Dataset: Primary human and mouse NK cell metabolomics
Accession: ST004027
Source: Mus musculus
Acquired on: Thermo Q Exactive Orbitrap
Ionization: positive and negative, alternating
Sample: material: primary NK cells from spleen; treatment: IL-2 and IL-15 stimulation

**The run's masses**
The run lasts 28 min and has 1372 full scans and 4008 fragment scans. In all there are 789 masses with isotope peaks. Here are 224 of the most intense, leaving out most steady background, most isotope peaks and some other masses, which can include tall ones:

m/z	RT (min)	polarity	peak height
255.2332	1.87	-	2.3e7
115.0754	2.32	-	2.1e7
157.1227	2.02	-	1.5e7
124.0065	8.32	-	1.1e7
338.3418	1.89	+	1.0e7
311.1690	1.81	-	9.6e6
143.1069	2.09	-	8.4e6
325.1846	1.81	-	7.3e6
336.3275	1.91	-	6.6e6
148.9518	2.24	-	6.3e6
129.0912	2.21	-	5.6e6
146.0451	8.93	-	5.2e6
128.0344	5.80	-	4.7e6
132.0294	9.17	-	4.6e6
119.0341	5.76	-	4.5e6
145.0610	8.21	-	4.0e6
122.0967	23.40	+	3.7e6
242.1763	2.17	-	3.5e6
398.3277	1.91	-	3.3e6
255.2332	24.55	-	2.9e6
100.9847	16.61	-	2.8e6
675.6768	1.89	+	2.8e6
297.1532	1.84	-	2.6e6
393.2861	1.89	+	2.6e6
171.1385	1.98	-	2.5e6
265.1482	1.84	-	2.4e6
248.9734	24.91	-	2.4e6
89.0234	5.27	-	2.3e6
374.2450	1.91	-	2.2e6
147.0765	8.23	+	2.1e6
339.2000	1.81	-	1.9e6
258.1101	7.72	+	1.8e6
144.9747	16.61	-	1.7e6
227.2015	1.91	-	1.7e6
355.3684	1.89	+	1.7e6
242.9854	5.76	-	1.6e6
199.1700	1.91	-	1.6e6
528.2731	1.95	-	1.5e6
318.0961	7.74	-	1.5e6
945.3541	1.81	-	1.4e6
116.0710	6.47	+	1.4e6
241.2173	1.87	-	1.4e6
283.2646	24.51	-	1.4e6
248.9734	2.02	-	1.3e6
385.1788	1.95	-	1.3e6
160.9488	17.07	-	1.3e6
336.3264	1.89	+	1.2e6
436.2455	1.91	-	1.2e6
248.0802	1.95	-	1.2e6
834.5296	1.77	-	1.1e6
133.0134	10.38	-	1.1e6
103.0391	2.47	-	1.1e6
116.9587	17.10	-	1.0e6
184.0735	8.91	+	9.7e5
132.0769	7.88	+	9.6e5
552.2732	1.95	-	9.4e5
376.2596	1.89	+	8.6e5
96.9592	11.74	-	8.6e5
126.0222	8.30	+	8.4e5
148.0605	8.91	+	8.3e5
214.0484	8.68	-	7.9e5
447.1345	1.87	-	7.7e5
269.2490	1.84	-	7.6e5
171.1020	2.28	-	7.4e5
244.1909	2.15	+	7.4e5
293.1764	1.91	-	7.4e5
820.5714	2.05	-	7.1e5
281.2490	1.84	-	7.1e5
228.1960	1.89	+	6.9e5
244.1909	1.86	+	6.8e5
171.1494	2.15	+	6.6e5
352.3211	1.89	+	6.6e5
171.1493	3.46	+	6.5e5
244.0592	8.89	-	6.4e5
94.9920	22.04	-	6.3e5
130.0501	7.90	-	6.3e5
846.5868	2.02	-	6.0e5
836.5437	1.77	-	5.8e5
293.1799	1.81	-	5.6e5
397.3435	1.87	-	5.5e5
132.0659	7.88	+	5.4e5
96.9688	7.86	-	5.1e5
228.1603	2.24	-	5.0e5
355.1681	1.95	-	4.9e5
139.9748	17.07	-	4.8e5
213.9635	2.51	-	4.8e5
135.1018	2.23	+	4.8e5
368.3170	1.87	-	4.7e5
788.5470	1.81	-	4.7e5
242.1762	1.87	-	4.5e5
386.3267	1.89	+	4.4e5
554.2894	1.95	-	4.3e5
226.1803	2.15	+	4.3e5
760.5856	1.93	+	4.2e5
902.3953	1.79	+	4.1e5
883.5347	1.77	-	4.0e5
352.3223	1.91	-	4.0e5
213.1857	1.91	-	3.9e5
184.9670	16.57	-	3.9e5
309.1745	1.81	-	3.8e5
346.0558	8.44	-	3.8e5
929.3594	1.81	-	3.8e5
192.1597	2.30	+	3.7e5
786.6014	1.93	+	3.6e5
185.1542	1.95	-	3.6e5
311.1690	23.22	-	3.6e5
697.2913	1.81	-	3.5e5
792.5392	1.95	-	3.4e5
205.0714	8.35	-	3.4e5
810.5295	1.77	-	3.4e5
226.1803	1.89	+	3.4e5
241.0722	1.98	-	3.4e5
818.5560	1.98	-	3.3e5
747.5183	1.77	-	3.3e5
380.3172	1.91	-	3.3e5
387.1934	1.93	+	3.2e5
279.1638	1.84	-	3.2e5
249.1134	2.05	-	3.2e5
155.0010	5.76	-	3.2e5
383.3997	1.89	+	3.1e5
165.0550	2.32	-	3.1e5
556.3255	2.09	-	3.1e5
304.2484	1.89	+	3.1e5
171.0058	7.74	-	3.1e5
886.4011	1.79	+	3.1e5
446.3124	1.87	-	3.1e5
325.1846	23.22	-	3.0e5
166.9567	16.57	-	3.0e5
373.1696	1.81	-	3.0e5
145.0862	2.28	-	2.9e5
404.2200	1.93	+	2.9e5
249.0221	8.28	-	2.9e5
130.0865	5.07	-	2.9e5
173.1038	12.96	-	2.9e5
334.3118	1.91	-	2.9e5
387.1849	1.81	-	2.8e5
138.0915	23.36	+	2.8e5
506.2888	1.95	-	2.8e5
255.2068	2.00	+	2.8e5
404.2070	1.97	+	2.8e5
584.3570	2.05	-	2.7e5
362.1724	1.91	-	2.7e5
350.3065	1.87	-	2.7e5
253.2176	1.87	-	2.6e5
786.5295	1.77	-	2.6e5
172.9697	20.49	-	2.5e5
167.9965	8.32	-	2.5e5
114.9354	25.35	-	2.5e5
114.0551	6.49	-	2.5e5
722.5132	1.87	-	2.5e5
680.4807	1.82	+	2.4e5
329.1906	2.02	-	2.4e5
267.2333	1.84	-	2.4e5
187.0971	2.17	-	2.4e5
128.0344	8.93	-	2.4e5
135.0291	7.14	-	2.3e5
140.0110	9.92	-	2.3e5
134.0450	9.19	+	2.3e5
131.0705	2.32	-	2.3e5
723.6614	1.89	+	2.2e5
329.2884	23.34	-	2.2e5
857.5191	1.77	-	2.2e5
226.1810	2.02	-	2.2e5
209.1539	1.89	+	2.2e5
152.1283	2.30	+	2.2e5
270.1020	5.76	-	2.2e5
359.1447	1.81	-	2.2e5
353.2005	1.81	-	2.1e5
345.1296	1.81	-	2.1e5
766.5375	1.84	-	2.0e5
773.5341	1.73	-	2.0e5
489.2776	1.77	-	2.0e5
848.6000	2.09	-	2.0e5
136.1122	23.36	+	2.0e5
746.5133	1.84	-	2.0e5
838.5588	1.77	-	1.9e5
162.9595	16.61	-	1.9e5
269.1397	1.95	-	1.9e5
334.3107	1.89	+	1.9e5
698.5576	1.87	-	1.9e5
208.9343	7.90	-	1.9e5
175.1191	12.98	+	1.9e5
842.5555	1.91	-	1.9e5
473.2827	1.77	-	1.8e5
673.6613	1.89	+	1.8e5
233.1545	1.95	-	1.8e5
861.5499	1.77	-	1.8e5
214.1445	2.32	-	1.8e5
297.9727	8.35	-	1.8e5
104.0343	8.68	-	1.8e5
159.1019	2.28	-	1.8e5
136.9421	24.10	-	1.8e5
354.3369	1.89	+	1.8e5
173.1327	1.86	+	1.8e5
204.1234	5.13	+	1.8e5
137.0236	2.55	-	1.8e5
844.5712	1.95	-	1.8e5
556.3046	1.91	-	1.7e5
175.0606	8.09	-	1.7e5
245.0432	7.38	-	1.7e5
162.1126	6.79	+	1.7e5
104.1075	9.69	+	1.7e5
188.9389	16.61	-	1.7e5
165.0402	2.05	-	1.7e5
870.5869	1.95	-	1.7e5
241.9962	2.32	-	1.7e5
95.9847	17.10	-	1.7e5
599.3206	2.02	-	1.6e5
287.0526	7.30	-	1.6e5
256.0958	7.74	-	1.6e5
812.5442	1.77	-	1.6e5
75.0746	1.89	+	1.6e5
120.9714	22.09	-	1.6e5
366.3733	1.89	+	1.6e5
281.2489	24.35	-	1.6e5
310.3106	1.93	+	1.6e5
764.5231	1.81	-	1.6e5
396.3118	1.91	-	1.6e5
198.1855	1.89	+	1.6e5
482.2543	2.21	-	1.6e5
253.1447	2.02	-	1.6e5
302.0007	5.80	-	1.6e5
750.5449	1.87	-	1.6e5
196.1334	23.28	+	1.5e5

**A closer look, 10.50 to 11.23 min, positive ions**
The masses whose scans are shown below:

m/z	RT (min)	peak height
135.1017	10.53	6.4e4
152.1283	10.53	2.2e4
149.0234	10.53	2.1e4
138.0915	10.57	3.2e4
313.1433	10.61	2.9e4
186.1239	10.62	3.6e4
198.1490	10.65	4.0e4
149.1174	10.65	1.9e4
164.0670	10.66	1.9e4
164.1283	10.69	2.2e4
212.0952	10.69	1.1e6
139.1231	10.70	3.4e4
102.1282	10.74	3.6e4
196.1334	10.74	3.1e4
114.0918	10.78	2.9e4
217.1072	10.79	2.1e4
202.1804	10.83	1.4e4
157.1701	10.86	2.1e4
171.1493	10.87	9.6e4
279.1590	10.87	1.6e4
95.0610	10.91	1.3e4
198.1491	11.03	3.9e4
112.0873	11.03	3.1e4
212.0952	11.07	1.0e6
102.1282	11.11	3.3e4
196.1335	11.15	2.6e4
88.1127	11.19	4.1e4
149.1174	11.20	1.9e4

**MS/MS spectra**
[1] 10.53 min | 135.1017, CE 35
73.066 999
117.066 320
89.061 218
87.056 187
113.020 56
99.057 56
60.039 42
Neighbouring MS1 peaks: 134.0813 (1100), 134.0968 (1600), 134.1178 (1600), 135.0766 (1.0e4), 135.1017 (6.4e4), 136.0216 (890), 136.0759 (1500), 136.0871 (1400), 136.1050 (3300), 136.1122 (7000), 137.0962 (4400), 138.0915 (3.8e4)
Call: Fragment formulas: 89.061 C4H9O2+, 73.066 C4H9O+. [M+H]+ of C6H14O3; a weak lead is 2-(2-Ethoxyethoxy)ethanol, CCOCCOCCO or something close to it.
Ranked candidates for C6H14O3 [M+H]+:
  2-(2-Ethoxyethoxy)ethanol, CCOCCOCCO 0.47
  other 0.53

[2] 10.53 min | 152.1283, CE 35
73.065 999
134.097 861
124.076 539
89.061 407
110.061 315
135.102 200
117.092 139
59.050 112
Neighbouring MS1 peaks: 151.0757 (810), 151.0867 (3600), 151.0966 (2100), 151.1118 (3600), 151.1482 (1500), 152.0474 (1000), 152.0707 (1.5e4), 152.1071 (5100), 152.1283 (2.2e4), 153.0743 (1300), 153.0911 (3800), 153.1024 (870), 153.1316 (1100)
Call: Fragment formulas: 89.061 C4H9O2+, 73.065 C4H9O+. [M+NH4]+ of C6H14O3; a weak lead is 2-(2-Ethoxyethoxy)ethanol, CCOCCOCCO or something close to it. The spectrum may be mixed.

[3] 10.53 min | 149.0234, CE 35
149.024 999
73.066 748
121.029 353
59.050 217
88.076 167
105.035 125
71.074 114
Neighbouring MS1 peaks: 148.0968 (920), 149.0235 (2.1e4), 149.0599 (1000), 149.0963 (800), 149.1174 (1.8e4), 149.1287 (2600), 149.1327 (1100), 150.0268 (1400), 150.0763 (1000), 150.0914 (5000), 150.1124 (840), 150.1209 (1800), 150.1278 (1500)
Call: Ion formula probably C8H5O3+. This spectrum alone may not be enough to confirm it. The spectrum may be mixed.

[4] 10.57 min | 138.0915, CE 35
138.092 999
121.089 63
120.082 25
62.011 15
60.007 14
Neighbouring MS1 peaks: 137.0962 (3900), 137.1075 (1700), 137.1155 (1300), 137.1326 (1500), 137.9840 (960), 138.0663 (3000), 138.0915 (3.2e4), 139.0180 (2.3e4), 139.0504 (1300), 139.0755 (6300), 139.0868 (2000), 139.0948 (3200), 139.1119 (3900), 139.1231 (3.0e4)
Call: Likely formula C8H11NO ([M+H]+, ion C8H12NO+).
Ranked candidates for C8H11NO [M+H]+:
  N-methyl-N-(2-methylphenyl)hydroxylamine, Cc1ccccc1N(C)O 0.05
  N-(2,6-dimethylphenyl)hydroxylamine, Cc1cccc(C)c1NO 0.05
  other 0.90

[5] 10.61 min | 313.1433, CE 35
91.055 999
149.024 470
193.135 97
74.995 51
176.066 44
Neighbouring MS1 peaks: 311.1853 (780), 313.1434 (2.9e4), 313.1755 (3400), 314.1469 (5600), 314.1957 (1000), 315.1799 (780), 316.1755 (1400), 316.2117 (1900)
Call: [M+H]+ of C19H20O4; probably Benzyl butyl phthalate, CCCCOC(=O)c1ccccc1C(=O)OCc1ccccc1 or a near isomer. Likely class: Benzene and substituted derivatives.

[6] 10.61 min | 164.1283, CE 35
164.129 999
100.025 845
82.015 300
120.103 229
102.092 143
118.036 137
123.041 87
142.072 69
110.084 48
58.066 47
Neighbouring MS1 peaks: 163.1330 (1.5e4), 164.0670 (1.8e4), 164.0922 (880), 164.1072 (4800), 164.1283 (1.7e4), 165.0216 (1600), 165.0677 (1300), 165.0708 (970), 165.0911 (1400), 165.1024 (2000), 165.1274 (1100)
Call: Ion formula probably C7H18NO3+. This spectrum alone may not be enough to confirm it. The spectrum may be mixed.

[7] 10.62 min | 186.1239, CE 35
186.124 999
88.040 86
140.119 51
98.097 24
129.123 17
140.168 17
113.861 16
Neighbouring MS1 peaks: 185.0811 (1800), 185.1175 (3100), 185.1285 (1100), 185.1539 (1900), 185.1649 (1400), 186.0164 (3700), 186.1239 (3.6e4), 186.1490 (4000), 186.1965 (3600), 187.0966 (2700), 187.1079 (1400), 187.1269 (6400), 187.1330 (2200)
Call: The ion is C8H16N3O2+. A better scan would help confirm this.

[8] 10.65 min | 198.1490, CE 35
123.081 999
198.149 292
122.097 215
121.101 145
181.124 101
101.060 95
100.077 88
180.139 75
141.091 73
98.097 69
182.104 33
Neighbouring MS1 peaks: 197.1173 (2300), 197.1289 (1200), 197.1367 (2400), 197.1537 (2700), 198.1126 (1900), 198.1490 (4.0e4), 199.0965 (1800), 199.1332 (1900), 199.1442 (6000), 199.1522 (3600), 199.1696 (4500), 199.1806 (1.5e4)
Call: Fragments: 123.081 C8H11O+, 122.097 C8H12N+. The ion is C11H20NO2+.

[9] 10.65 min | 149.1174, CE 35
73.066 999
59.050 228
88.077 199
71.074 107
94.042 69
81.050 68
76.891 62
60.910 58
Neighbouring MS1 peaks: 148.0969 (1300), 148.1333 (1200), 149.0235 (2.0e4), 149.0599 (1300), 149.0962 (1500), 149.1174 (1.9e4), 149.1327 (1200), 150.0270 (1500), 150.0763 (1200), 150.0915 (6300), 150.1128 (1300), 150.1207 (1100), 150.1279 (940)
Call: Small ions: 88.077 C4H10NO+, 59.050 C3H7O+. The spectrum may be mixed.

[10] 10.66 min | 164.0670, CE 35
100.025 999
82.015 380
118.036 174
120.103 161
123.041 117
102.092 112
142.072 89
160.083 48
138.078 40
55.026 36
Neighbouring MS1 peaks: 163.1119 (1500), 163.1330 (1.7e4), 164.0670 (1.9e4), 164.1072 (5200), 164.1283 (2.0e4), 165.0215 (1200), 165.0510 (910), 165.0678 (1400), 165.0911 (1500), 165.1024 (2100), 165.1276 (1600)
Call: Probably not a sample metabolite as such: magnesium adduct ion, MgC6H10N3O+. The spectrum may be mixed.

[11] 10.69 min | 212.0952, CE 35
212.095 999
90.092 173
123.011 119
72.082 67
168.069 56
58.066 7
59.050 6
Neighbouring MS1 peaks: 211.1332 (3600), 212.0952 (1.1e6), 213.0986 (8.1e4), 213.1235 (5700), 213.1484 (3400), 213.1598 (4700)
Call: Fragment formulas: 168.069 C5H14NO3S+, 123.011 C3H7O3S+, 90.092 C4H12NO+, 72.082 C4H10N+. The ion is C7H18NO4S+.

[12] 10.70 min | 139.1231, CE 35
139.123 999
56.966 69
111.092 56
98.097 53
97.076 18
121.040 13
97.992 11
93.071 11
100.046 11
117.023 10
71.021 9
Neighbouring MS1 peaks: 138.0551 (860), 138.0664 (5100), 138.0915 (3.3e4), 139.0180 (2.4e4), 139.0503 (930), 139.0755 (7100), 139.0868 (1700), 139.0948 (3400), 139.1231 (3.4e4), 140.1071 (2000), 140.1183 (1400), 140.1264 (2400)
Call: Assigned product ions: 111.092 C6H11N2+, 98.097 C6H12N+. The ion is C8H15N2+. The spectrum may be mixed.

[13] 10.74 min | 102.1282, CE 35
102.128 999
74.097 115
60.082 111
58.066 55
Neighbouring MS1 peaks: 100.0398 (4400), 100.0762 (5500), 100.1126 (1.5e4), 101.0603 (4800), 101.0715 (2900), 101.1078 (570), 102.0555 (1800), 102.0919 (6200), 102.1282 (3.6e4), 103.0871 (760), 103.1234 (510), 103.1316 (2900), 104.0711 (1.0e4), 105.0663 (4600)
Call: Assigned product ions: 74.097 C4H12N+, 60.082 C3H10N+, 58.066 C3H8N+. The ion is C6H16N+. Likely class: Organonitrogen compounds.

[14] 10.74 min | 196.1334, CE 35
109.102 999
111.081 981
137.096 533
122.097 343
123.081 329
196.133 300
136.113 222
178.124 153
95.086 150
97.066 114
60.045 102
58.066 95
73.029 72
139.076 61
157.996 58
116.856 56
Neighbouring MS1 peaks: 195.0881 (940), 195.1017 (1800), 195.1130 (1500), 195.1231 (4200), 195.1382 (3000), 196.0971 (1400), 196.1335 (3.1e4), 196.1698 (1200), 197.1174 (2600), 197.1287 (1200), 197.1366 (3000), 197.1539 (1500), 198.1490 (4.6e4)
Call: Assigned ions: 137.096 C9H13O+, 111.081 C7H11O+, 109.102 C8H13+. The ion is C11H18NO2+.

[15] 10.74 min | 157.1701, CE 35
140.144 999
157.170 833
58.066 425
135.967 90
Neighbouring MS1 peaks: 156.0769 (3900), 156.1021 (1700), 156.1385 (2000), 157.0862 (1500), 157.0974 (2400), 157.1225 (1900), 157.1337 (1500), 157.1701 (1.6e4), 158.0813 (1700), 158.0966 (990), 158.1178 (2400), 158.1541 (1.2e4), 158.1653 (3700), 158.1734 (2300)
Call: Assigned ions: 140.144 C9H18N+, 58.066 C3H8N+. The ion is C9H21N2+.
Ranked candidates for C9H20N2 [M+H]+:
  N'-cyclohexylpropane-1,3-diamine, NCCCNC1CCCCC1 0.10
  other 0.90

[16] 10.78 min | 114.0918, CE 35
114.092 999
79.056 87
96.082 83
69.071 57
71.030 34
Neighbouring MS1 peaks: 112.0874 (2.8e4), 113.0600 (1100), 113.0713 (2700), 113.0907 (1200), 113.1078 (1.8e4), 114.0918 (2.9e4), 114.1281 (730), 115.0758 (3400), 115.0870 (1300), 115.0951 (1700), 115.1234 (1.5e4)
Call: Peaks explained: 96.082 C6H10N+, 79.056 C6H7+, 69.071 C5H9+. Likely formula C6H11NO ([M+H]+, ion C6H12NO+).
Ranked candidates:
  Caprolactam, OC1=NCCCCC1 as [M+H]+ 0.41
  Aminocaproic acid, NCCCCCC(=O)O as [M+H-H2O]+ 0.10
  Cyclohexanone oxime, ON=C1CCCCC1 as [M+H]+ 0.10
  other 0.39

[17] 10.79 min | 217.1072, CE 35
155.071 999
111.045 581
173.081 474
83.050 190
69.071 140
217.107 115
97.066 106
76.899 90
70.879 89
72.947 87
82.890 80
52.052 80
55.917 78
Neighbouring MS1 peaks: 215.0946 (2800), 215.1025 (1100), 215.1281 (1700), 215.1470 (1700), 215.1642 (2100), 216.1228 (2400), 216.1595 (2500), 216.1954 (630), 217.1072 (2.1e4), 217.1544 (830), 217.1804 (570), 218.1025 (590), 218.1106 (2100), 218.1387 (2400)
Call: Fragments: 173.081 C8H13O4+, 155.071 C8H11O3+, 111.045 C6H7O2+, 97.066 C6H9O+, 83.050 C5H7O+, 69.071 C5H9+. [M+H]+ of C10H16O5; a weak lead is Lactone G (AA-DEG), O=C1CCCCC(=O)OCCOCCO1 or something close to it.
Ranked candidates:
  Lactone G (AA-DEG), O=C1CCCCC(=O)OCCOCCO1 as [M+H]+ 0.32
  bis(2-hydroxyethyl) hexanedioate, O=C(CCCCC(=O)OCCO)OCCO as [M+H-H2O]+ 0.07
  6-[2-(2-hydroxyethoxy)ethoxy]-6-oxohexanoic acid, O=C(O)CCCCC(=O)OCCOCCO as [M+H-H2O]+ 0.06
  other 0.55

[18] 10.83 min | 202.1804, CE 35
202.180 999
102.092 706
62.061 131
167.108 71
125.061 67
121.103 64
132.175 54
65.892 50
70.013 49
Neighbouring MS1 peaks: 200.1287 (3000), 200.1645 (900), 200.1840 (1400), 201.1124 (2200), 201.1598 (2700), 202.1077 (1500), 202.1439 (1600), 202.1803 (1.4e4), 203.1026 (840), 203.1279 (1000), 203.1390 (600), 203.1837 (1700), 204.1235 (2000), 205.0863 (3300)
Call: Assigned product ions: 121.103 C9H13+, 102.092 C5H12NO+, 62.061 C2H8NO+. [M+H]+ of C11H23NO2, probably 4-Hydroxy-1-(2-hydroxyethyl)-2,2,6,6-tetramethylpiperidine, CC1(C)CC(O)CC(C)(C)N1CCO.
Ranked candidates for C11H23NO2 [M+H]+:
  4-Hydroxy-1-(2-hydroxyethyl)-2,2,6,6-tetramethylpiperidine, CC1(C)CC(O)CC(C)(C)N1CCO 0.77
  other 0.23

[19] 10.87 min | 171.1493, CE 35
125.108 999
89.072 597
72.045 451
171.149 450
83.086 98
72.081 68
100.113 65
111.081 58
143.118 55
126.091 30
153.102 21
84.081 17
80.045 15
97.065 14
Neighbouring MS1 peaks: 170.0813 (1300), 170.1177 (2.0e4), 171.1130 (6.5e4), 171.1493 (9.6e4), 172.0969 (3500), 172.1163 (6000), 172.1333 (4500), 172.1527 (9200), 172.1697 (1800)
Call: Assigned product ions: 125.108 C7H13N2+, 100.113 C6H14N+, 89.072 C3H9N2O+, 83.086 C6H11+, 72.081 C4H10N+, 72.045 C3H6NO+. Likely formula C9H18N2O ([M+H]+, ion C9H19N2O+).

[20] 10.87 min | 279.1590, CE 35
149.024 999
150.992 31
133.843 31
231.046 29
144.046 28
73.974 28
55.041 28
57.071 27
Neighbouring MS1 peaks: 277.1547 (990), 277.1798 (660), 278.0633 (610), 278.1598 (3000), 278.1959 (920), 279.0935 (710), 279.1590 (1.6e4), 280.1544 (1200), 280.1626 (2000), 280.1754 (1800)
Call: Likely formula C16H22O4 ([M+H]+, ion C16H23O4+).
Ranked candidates for C16H22O4 [M+H]+:
  Diisobutyl phthalate, CC(C)COC(=O)c1ccccc1C(=O)OCC(C)C 0.35
  Dibutyl phthalate, CCCCOC(=O)c1ccccc1C(=O)OCCCC 0.05
  other 0.60

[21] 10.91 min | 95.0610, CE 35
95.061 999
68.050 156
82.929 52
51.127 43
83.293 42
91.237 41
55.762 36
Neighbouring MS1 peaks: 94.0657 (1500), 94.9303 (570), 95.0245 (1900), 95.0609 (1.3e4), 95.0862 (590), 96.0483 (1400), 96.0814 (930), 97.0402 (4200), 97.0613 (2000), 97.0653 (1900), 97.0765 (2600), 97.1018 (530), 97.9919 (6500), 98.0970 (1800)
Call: The ion is C5H7N2+. A better scan would help confirm this.

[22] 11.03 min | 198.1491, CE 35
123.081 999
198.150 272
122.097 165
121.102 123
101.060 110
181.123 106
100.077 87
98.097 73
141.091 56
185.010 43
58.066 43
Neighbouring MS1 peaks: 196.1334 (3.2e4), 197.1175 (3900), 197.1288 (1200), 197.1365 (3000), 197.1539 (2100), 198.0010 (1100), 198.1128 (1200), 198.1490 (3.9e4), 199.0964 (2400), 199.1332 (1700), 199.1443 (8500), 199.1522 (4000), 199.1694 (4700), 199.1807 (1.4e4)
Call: Peaks explained: 123.081 C8H11O+, 122.097 C8H12N+, 121.102 C9H13+, 101.060 C5H9O2+. The ion is C11H20NO2+.

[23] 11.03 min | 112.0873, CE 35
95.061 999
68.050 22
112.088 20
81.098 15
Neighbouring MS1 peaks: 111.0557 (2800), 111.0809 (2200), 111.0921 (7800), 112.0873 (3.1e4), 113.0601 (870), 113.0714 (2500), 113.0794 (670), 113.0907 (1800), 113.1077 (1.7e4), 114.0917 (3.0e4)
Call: Likely formula C5H9N3 ([M+H]+, ion C5H10N3+).
Ranked candidates for C5H9N3 [M+H]+:
  Betazole, NCCc1ccn[nH]1 0.30
  Histamine, NCCc1c[nH]cn1 0.04
  other 0.66

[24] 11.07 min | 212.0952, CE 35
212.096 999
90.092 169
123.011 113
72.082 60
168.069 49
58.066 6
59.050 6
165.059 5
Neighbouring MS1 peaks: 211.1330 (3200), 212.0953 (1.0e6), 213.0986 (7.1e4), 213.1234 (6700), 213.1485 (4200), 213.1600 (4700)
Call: Fragment formulas: 168.069 C5H14NO3S+, 123.011 C3H7O3S+, 90.092 C4H12NO+, 72.082 C4H10N+. The ion is C7H18NO4S+.

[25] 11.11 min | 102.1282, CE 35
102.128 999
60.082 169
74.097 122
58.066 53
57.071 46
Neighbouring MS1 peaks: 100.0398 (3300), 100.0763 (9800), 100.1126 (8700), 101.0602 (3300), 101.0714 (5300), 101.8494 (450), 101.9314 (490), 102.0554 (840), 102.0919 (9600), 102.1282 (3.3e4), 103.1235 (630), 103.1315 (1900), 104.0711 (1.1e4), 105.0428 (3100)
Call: Assigned ions: 74.097 C4H12N+, 60.082 C3H10N+, 58.066 C3H8N+, 57.071 C4H9+. The ion is C6H16N+.

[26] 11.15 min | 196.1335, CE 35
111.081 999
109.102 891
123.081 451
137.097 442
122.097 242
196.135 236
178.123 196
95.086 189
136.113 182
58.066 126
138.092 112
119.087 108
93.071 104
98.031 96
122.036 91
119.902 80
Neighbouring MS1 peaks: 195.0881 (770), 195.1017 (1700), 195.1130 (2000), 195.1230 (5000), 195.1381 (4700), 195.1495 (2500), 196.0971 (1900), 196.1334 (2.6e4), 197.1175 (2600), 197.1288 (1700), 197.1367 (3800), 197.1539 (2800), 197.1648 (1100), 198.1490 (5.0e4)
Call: Fragment formulas: 137.097 C9H13O+, 123.081 C8H11O+, 111.081 C7H11O+, 109.102 C8H13+. The ion is C11H18NO2+.

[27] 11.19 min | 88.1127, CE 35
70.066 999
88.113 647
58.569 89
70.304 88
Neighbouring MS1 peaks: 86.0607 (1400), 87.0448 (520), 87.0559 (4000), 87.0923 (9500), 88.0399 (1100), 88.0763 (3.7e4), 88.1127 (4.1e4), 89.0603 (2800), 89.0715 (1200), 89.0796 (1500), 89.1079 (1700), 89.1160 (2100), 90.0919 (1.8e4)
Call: Ion formula probably C5H14N+. A better scan would help confirm this.

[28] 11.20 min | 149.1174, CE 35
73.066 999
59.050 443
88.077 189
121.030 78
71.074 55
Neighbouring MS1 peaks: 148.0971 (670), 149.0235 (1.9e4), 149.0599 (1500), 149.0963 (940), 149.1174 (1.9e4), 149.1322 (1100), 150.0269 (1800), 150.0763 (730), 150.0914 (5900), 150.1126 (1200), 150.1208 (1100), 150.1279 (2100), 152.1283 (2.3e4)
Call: Assigned product ions: 73.066 C4H9O+, 59.050 C3H7O+. Likely formula C7H16O3 ([M+H]+, ion C7H17O3+).
Ranked candidates for C7H16O3 [M+H]+:
  1-(1-methoxypropan-2-yloxy)propan-2-ol, COCC(C)OCC(C)O 0.10
  2-(2-methoxypropoxy)propan-1-ol, COC(C)COC(C)CO 0.03
  other 0.87

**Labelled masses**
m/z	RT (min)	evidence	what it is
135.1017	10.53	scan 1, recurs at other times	tentatively 2-(2-Ethoxyethoxy)ethanol or an isomer, C6H14O3 [M+H]+, usually a lab contaminant (perhaps background, or a peak's tail)
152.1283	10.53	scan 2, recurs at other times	tentatively 2-(2-Ethoxyethoxy)ethanol or an isomer, C6H14O3 [M+NH4]+ (the spectrum may be mixed), usually a lab contaminant (perhaps background, or a peak's tail)
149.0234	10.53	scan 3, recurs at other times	tentatively C8H5O3+ (the spectrum may be mixed) (perhaps background, or a peak's tail)
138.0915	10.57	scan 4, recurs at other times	probably C8H11NO [M+H]+ (perhaps background, or a peak's tail)
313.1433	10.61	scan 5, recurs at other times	likely Benzyl butyl phthalate or an isomer, C19H20O4 [M+H]+, usually a lab contaminant (perhaps background, or a peak's tail)
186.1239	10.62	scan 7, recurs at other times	probably C8H16N3O2+ (perhaps background, or a peak's tail)
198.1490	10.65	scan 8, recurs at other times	C11H20NO2+ (perhaps background, or a peak's tail)
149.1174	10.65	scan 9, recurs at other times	unknown (perhaps background, or a peak's tail)
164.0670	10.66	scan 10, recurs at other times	probably a magnesium adduct ion (perhaps background, or a peak's tail)
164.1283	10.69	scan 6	tentatively C7H18NO3+ (the spectrum may be mixed)
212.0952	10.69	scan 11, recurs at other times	C7H18NO4S+ (perhaps background, or a peak's tail)
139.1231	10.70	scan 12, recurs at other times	C8H15N2+ (the spectrum may be mixed) (perhaps background, or a peak's tail)
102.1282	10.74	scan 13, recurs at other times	C6H16N+ (perhaps background, or a peak's tail)
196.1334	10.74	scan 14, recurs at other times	C11H18NO2+ (perhaps background, or a peak's tail)
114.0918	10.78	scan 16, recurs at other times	probably C6H11NO [M+H]+ (perhaps background, or a peak's tail)
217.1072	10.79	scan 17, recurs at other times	tentatively Lactone G (AA-DEG) or an isomer, C10H16O5 [M+H]+, usually a lab contaminant (perhaps background, or a peak's tail)
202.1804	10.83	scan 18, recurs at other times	likely 4-Hydroxy-1-(2-hydroxyethyl)-2,2,6,6-tetramethylpiperidine, C11H23NO2 [M+H]+, usually a lab contaminant (perhaps background, or a peak's tail)
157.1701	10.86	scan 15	C9H21N2+
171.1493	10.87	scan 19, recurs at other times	probably C9H18N2O [M+H]+ (perhaps background, or a peak's tail)
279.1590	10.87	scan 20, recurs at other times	probably C16H22O4 [M+H]+ (perhaps background, or a peak's tail)
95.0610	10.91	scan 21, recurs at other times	probably C5H7N2+ (perhaps background, or a peak's tail)
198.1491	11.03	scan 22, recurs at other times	C11H20NO2+ (perhaps background, or a peak's tail)
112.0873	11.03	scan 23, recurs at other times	probably C5H9N3 [M+H]+ (perhaps background, or a peak's tail)
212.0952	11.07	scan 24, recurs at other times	C7H18NO4S+ (perhaps background, or a peak's tail)
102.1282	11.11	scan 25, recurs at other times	C6H16N+ (perhaps background, or a peak's tail)
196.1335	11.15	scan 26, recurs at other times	C11H18NO2+ (perhaps background, or a peak's tail)
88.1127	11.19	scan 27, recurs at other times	tentatively C5H14N+ (perhaps background, or a peak's tail)
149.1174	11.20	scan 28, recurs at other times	probably C7H16O3 [M+H]+ (perhaps background, or a peak's tail)